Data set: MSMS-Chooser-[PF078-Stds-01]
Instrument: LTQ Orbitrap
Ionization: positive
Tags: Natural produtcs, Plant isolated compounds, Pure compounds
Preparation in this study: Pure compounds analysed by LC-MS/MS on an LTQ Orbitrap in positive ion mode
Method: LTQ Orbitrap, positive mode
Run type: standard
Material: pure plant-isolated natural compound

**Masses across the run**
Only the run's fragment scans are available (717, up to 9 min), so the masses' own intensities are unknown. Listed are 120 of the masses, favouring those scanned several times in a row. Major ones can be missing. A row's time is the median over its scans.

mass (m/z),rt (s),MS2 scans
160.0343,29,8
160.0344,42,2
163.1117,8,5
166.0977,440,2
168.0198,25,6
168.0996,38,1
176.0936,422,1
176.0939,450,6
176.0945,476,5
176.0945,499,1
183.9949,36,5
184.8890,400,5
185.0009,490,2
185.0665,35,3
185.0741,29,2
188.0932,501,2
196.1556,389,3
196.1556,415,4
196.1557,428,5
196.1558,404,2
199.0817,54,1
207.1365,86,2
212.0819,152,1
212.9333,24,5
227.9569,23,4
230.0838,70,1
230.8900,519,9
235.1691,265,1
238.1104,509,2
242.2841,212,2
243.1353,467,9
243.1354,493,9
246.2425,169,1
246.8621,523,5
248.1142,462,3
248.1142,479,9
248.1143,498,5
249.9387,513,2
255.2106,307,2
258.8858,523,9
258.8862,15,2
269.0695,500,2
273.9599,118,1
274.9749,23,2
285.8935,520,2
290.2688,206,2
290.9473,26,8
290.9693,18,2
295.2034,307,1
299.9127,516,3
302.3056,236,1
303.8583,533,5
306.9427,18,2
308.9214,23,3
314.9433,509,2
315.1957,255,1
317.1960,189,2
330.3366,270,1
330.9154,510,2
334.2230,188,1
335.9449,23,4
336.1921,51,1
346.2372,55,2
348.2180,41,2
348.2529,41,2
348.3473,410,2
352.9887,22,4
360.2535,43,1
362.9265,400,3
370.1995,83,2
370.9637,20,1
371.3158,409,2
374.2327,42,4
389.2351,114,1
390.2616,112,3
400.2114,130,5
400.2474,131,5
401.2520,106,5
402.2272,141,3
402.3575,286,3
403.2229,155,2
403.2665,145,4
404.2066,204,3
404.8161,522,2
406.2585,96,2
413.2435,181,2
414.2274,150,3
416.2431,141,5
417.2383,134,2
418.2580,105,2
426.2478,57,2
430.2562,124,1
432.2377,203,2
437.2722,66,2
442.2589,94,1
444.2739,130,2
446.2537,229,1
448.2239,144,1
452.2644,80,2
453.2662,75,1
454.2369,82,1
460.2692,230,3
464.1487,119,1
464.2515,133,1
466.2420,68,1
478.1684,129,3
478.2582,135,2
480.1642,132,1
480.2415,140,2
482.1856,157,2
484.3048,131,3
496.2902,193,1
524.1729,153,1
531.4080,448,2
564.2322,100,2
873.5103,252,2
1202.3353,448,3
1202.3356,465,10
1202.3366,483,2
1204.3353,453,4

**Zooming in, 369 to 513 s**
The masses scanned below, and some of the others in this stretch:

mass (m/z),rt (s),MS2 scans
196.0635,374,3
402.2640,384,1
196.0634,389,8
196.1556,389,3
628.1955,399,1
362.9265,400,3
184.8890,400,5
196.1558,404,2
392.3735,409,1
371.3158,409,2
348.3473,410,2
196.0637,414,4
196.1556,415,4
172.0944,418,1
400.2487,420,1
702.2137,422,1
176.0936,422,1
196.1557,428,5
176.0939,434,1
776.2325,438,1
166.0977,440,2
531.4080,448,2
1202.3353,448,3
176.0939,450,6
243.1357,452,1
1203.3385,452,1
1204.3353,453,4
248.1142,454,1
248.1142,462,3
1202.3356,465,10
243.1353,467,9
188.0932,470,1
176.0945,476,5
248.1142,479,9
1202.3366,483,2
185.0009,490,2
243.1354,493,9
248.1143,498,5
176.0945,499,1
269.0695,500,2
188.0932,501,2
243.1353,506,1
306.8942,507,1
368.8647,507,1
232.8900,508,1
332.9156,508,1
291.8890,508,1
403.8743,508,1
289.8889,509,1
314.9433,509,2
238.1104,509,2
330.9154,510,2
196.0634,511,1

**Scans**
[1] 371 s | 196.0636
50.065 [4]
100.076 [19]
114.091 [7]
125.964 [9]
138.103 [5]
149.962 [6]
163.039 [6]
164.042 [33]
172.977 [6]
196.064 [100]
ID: Ion formula probably C6H14NO4S+.

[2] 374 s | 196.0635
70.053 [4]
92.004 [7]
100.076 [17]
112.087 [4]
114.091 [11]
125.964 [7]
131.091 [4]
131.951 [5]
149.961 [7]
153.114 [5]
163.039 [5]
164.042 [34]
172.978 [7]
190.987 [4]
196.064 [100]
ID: Ion formula probably C6H14NO4S+.

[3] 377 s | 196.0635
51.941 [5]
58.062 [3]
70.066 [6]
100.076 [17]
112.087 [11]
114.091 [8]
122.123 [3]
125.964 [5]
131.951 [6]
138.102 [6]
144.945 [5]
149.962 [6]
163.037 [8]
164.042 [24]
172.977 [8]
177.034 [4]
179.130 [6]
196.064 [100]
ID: Ion formula probably C6H14NO4S+.

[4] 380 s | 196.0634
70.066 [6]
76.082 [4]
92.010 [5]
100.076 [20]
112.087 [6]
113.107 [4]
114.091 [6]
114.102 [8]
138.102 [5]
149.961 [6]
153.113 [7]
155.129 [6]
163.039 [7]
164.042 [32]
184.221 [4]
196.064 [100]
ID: Ion formula probably C6H14NO4S+.

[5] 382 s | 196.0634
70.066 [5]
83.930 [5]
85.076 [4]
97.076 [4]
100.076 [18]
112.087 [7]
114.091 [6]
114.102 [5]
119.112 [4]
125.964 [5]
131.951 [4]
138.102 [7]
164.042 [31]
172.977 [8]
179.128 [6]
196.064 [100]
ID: Ion formula probably C6H14NO4S+.

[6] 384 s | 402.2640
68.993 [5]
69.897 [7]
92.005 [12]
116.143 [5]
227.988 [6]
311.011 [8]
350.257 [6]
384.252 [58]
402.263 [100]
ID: Ion formula probably C24H36NO4+. (p = 0.55).
Peaks:
- 116.143: C7H18N+
- 384.252: C24H34NO3+ (H2O lost)
- 402.263: C24H36NO4+ (precursor)
Possible structures for C24H35NO4 [M+H]+ (probability):
- Aspochalasin D, CC1=CC2C=C(C)C(C)C3C(CC(C)C)N=C(O)C23C(=O)C=CC(O)C(O)CC1 44%
- none of these 56%

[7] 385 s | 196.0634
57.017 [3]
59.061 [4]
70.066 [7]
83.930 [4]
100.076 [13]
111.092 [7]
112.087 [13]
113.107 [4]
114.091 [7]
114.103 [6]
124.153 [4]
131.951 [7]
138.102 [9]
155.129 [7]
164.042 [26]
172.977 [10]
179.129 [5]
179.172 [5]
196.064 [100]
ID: C6H14NO4S+; most likely C6H13NO4S as [M+H]+. No structure assigned.

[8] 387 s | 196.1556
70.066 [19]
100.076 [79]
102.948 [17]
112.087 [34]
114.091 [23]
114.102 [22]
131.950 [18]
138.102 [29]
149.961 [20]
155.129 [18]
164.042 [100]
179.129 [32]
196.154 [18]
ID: Ion formula probably C9H18N5+.

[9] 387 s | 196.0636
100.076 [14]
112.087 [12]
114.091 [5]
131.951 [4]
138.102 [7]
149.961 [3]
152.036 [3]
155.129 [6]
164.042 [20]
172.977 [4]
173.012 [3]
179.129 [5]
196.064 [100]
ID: Ion formula probably C6H14NO4S+.

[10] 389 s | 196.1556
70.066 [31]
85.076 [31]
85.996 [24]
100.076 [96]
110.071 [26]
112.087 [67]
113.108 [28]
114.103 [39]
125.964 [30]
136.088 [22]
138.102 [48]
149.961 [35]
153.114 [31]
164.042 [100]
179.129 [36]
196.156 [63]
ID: Ion formula C9H18N5+; adduct and structure open. (p = 0.99).
Peaks:
- 70.066: C4H8N+
- 85.076: C4H9N2+
- 110.071: C5H8N3+ (C4H10N2 lost)
- 112.087: C5H10N3+ (C4H8N2 lost)
- 113.108: C6H13N2+ (C3H5N3 lost)
- 114.103: C5H12N3+ (C4H6N2 lost)
- 136.088: C7H10N3+ (C2H8N2 lost)
- 138.102: C7H12N3+ (C2H6N2 lost)
- 153.114: C7H13N4+ (C2H5N lost)
- 179.129: C9H15N4+ (NH3 lost)
- 196.156: C9H18N5+ (precursor)

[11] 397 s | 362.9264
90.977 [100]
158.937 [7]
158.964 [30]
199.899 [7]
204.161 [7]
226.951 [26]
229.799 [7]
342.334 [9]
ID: Reads as salt cluster ion. (p = 0.80)

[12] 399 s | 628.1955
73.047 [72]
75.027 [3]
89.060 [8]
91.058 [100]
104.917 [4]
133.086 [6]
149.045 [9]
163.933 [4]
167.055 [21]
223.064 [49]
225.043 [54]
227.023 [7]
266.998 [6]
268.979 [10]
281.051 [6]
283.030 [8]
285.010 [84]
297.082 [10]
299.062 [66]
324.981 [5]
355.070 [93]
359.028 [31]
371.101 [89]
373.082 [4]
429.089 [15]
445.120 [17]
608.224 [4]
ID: Reads as siloxane background ion. (p = 0.95)

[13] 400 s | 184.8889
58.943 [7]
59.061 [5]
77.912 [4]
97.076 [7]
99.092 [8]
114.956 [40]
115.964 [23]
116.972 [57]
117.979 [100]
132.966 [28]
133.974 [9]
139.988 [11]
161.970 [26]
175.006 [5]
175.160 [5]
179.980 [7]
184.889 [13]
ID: Reads as inorganic or metal-containing ion. (p = 0.80)

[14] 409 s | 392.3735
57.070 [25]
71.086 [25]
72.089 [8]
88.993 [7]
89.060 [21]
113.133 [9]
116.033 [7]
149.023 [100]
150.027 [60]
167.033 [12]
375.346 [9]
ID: C22H50NO4+; most likely C22H46O4 as [M+NH4]+. No structure assigned.

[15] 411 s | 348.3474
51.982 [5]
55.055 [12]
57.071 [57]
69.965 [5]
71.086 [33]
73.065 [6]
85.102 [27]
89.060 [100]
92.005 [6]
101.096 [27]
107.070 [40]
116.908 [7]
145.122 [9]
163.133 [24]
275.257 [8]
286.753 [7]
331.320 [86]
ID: C20H46NO3+; most likely C20H42O3 as [M+NH4]+. No structure assigned. (p = 0.97). Likely class: Organooxygen compounds.
Peaks:
- 55.055: C4H7+
- 57.071: C4H9+
- 71.086: C5H11+
- 73.065: C4H9O+
- 85.102: C6H13+
- 101.096: C6H13O+
- 107.070: C4H11O3+
- 145.122: C8H17O2+
- 163.133: C8H19O3+
- 275.257: C16H35O3+ (C4H11N lost)
- 331.320: C20H43O3+ (NH3 lost)
Possible structures for C20H42O3 [M+NH4]+ (probability):
- 1-[2-(2-butoxyethoxy)ethoxy]dodecane, CCCCCCCCCCCCOCCOCCOCCCC 44%
- none of these 56%

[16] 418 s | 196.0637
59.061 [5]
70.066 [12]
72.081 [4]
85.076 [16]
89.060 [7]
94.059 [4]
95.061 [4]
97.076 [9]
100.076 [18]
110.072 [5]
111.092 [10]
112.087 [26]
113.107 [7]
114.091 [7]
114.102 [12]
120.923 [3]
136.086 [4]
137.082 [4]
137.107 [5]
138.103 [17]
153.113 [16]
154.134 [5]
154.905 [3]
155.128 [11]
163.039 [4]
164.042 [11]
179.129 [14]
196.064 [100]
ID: Ion formula probably C6H14NO4S+.

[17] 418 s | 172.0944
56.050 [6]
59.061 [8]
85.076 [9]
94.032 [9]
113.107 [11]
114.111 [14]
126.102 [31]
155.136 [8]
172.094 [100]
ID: By mass alone: 126.102 C6H12N3+.

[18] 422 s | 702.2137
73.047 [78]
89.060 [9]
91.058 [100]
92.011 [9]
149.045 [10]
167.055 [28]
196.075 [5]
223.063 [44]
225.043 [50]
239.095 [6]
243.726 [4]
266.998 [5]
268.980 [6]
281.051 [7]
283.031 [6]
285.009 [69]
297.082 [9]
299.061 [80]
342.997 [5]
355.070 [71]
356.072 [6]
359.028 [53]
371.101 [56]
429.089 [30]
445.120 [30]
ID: Reads as siloxane background ion. (p = 0.95)

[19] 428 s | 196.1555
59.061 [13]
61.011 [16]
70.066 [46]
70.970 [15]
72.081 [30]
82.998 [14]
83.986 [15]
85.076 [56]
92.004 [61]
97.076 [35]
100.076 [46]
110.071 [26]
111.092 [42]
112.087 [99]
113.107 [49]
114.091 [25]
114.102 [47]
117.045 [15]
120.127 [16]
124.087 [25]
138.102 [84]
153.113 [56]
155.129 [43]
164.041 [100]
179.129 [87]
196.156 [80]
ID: Ion formula C9H18N5+; adduct and structure open. (p = 0.99).
Peaks:
- 59.061: C2H7N2+
- 70.066: C4H8N+
- 72.081: C4H10N+
- 85.076: C4H9N2+
- 97.076: C5H9N2+ (C4H9N3 lost)
- 110.071: C5H8N3+ (C4H10N2 lost)
- 111.092: C6H11N2+ (C3H7N3 lost)
- 112.087: C5H10N3+ (C4H8N2 lost)
- 113.107: C6H13N2+ (C3H5N3 lost)
- 114.102: C5H12N3+ (C4H6N2 lost)
- 124.087: C6H10N3+ (C3H8N2 lost)
- 138.102: C7H12N3+ (C2H6N2 lost)
- 153.113: C7H13N4+ (C2H5N lost)
- 155.129: C7H15N4+ (C2H3N lost)
- 179.129: C9H15N4+ (NH3 lost)
- 196.156: C9H18N5+ (precursor)

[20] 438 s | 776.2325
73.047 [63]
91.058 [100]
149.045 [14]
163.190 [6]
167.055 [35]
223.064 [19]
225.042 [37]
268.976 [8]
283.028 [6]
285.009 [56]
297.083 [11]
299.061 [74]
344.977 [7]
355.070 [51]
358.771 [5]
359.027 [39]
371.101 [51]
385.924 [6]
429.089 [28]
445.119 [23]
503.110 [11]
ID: Reads as siloxane background ion. (p = 0.95)

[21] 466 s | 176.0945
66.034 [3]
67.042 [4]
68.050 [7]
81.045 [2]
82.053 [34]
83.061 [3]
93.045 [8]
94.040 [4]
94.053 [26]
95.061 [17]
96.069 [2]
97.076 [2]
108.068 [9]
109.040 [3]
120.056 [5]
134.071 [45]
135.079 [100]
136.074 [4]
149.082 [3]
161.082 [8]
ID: Ion formula C8H10N5+; adduct and structure open. (p = 0.99).
Peaks:
- 68.050: C4H6N+
- 93.045: C5H5N2+ (C3H5N3 lost)
- 94.040: C4H4N3+ (C4H6N2 lost)
- 94.053: C5H6N2+•
- 95.061: C5H7N2+ (C3H3N3 lost)
- 120.056: C6H6N3+ (C2H4N2 lost)
- 134.071: C7H8N3+ (CH2N2 lost)
- 135.079: C7H9N3+•

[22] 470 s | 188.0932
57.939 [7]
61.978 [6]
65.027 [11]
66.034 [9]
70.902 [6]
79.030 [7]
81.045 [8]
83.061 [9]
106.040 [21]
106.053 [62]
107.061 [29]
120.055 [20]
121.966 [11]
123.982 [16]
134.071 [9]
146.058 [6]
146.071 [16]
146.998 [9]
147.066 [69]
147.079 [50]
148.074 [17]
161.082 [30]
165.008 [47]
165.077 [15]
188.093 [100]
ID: Ion formula C9H10N5+; adduct and structure open. (p = 0.98).
Peaks:
- 65.027: C4H3N+•
- 66.034: C4H4N+
- 79.030: C4H3N2+
- 81.045: C4H5N2+
- 83.061: C4H7N2+
- 106.040: C5H4N3+ (C4H6N2 lost)
- 106.053: C6H6N2+•
- 107.061: C6H7N2+ (C3H3N3 lost)
- 120.055: C6H6N3+ (C3H4N2 lost)
- 134.071: C7H8N3+ (C2H2N2 lost)
- 146.071: C8H8N3+ (CH2N2 lost)
- 147.066: C7H7N4+ (C2H3N lost)
- 147.079: C8H9N3+•
- 148.074: C7H8N4+•
- 161.082: C8H9N4+ (HCN lost)
- 188.093: C9H10N5+ (precursor)

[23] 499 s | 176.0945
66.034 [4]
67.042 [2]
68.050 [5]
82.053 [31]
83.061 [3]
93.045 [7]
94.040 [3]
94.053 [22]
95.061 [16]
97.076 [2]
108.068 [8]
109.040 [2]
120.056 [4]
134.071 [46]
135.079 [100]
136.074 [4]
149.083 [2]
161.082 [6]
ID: Ion formula C8H10N5+; adduct and structure open. (p = 0.99).
Peaks:
- 68.050: C4H6N+
- 93.045: C5H5N2+ (C3H5N3 lost)
- 94.053: C5H6N2+•
- 95.061: C5H7N2+ (C3H3N3 lost)
- 120.056: C6H6N3+ (C2H4N2 lost)
- 134.071: C7H8N3+ (CH2N2 lost)
- 135.079: C7H9N3+•

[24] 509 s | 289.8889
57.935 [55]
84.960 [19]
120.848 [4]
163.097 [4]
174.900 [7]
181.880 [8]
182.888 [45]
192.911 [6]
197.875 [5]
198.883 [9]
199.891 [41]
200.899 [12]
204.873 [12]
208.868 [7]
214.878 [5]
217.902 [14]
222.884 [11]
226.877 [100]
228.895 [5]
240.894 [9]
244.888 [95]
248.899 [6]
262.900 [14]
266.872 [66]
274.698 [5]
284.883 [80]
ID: Reads as inorganic or metal-containing ion. (p = 0.80)

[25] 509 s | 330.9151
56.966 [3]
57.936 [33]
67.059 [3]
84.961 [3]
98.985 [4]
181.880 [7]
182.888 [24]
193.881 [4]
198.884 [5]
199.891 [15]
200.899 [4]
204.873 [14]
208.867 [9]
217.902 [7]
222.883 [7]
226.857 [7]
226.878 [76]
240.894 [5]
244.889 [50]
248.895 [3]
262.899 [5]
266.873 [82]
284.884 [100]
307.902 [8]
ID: Reads as inorganic or metal-containing ion. (p = 0.80)

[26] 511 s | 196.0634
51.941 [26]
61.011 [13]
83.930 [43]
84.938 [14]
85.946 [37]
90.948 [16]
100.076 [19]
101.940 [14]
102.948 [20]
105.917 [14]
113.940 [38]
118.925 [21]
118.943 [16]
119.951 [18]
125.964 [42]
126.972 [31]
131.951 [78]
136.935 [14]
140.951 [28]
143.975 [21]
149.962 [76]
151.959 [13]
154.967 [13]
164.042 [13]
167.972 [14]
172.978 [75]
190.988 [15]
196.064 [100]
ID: Reads as inorganic or metal-containing ion. (p = 0.80)

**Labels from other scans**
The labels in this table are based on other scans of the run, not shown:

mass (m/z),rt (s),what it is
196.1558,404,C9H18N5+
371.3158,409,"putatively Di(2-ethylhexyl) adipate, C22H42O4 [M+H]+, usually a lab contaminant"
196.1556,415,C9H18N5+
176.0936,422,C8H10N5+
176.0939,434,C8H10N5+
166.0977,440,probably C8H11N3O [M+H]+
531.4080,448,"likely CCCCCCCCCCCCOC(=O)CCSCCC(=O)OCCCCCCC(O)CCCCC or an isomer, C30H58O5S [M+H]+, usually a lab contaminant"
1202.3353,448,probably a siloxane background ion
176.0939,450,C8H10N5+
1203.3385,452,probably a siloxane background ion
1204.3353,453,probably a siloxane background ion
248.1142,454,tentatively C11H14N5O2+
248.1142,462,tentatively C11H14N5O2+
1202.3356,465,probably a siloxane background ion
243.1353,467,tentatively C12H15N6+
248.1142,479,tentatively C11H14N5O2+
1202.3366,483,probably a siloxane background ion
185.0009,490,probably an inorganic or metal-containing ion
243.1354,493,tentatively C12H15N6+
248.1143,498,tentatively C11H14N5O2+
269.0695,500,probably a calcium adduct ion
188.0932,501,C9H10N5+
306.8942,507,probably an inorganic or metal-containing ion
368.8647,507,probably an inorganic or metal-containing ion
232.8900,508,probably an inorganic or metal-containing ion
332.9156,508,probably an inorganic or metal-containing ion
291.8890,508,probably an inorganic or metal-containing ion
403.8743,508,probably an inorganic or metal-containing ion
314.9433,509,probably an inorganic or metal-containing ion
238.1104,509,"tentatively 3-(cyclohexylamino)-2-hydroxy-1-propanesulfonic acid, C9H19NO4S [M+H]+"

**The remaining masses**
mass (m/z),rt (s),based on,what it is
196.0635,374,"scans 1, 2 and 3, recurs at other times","tentatively C6H14NO4S+ (perhaps background, or a peak's tail)"
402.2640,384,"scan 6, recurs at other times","tentatively C24H36NO4+ (perhaps background, or a peak's tail)"
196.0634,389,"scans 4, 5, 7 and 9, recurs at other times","probably C6H13NO4S [M+H]+ (perhaps background, or a peak's tail)"
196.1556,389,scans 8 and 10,tentatively C9H18N5+
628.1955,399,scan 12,probably a siloxane background ion
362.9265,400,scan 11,probably a salt cluster ion
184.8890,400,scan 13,probably an inorganic or metal-containing ion
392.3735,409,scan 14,probably C22H46O4 [M+NH4]+
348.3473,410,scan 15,probably C20H42O3 [M+NH4]+
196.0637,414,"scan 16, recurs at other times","tentatively C6H14NO4S+ (perhaps background, or a peak's tail)"
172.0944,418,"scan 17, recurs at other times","unknown (perhaps background, or a peak's tail)"
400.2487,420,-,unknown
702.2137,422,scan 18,probably a siloxane background ion
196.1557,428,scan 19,C9H18N5+
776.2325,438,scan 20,probably a siloxane background ion
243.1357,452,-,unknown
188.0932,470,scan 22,C9H10N5+
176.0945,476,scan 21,C8H10N5+
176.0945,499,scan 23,C8H10N5+
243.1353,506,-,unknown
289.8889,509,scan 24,probably an inorganic or metal-containing ion
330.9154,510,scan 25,probably an inorganic or metal-containing ion
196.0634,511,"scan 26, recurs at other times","probably an inorganic or metal-containing ion (perhaps background, or a peak's tail)"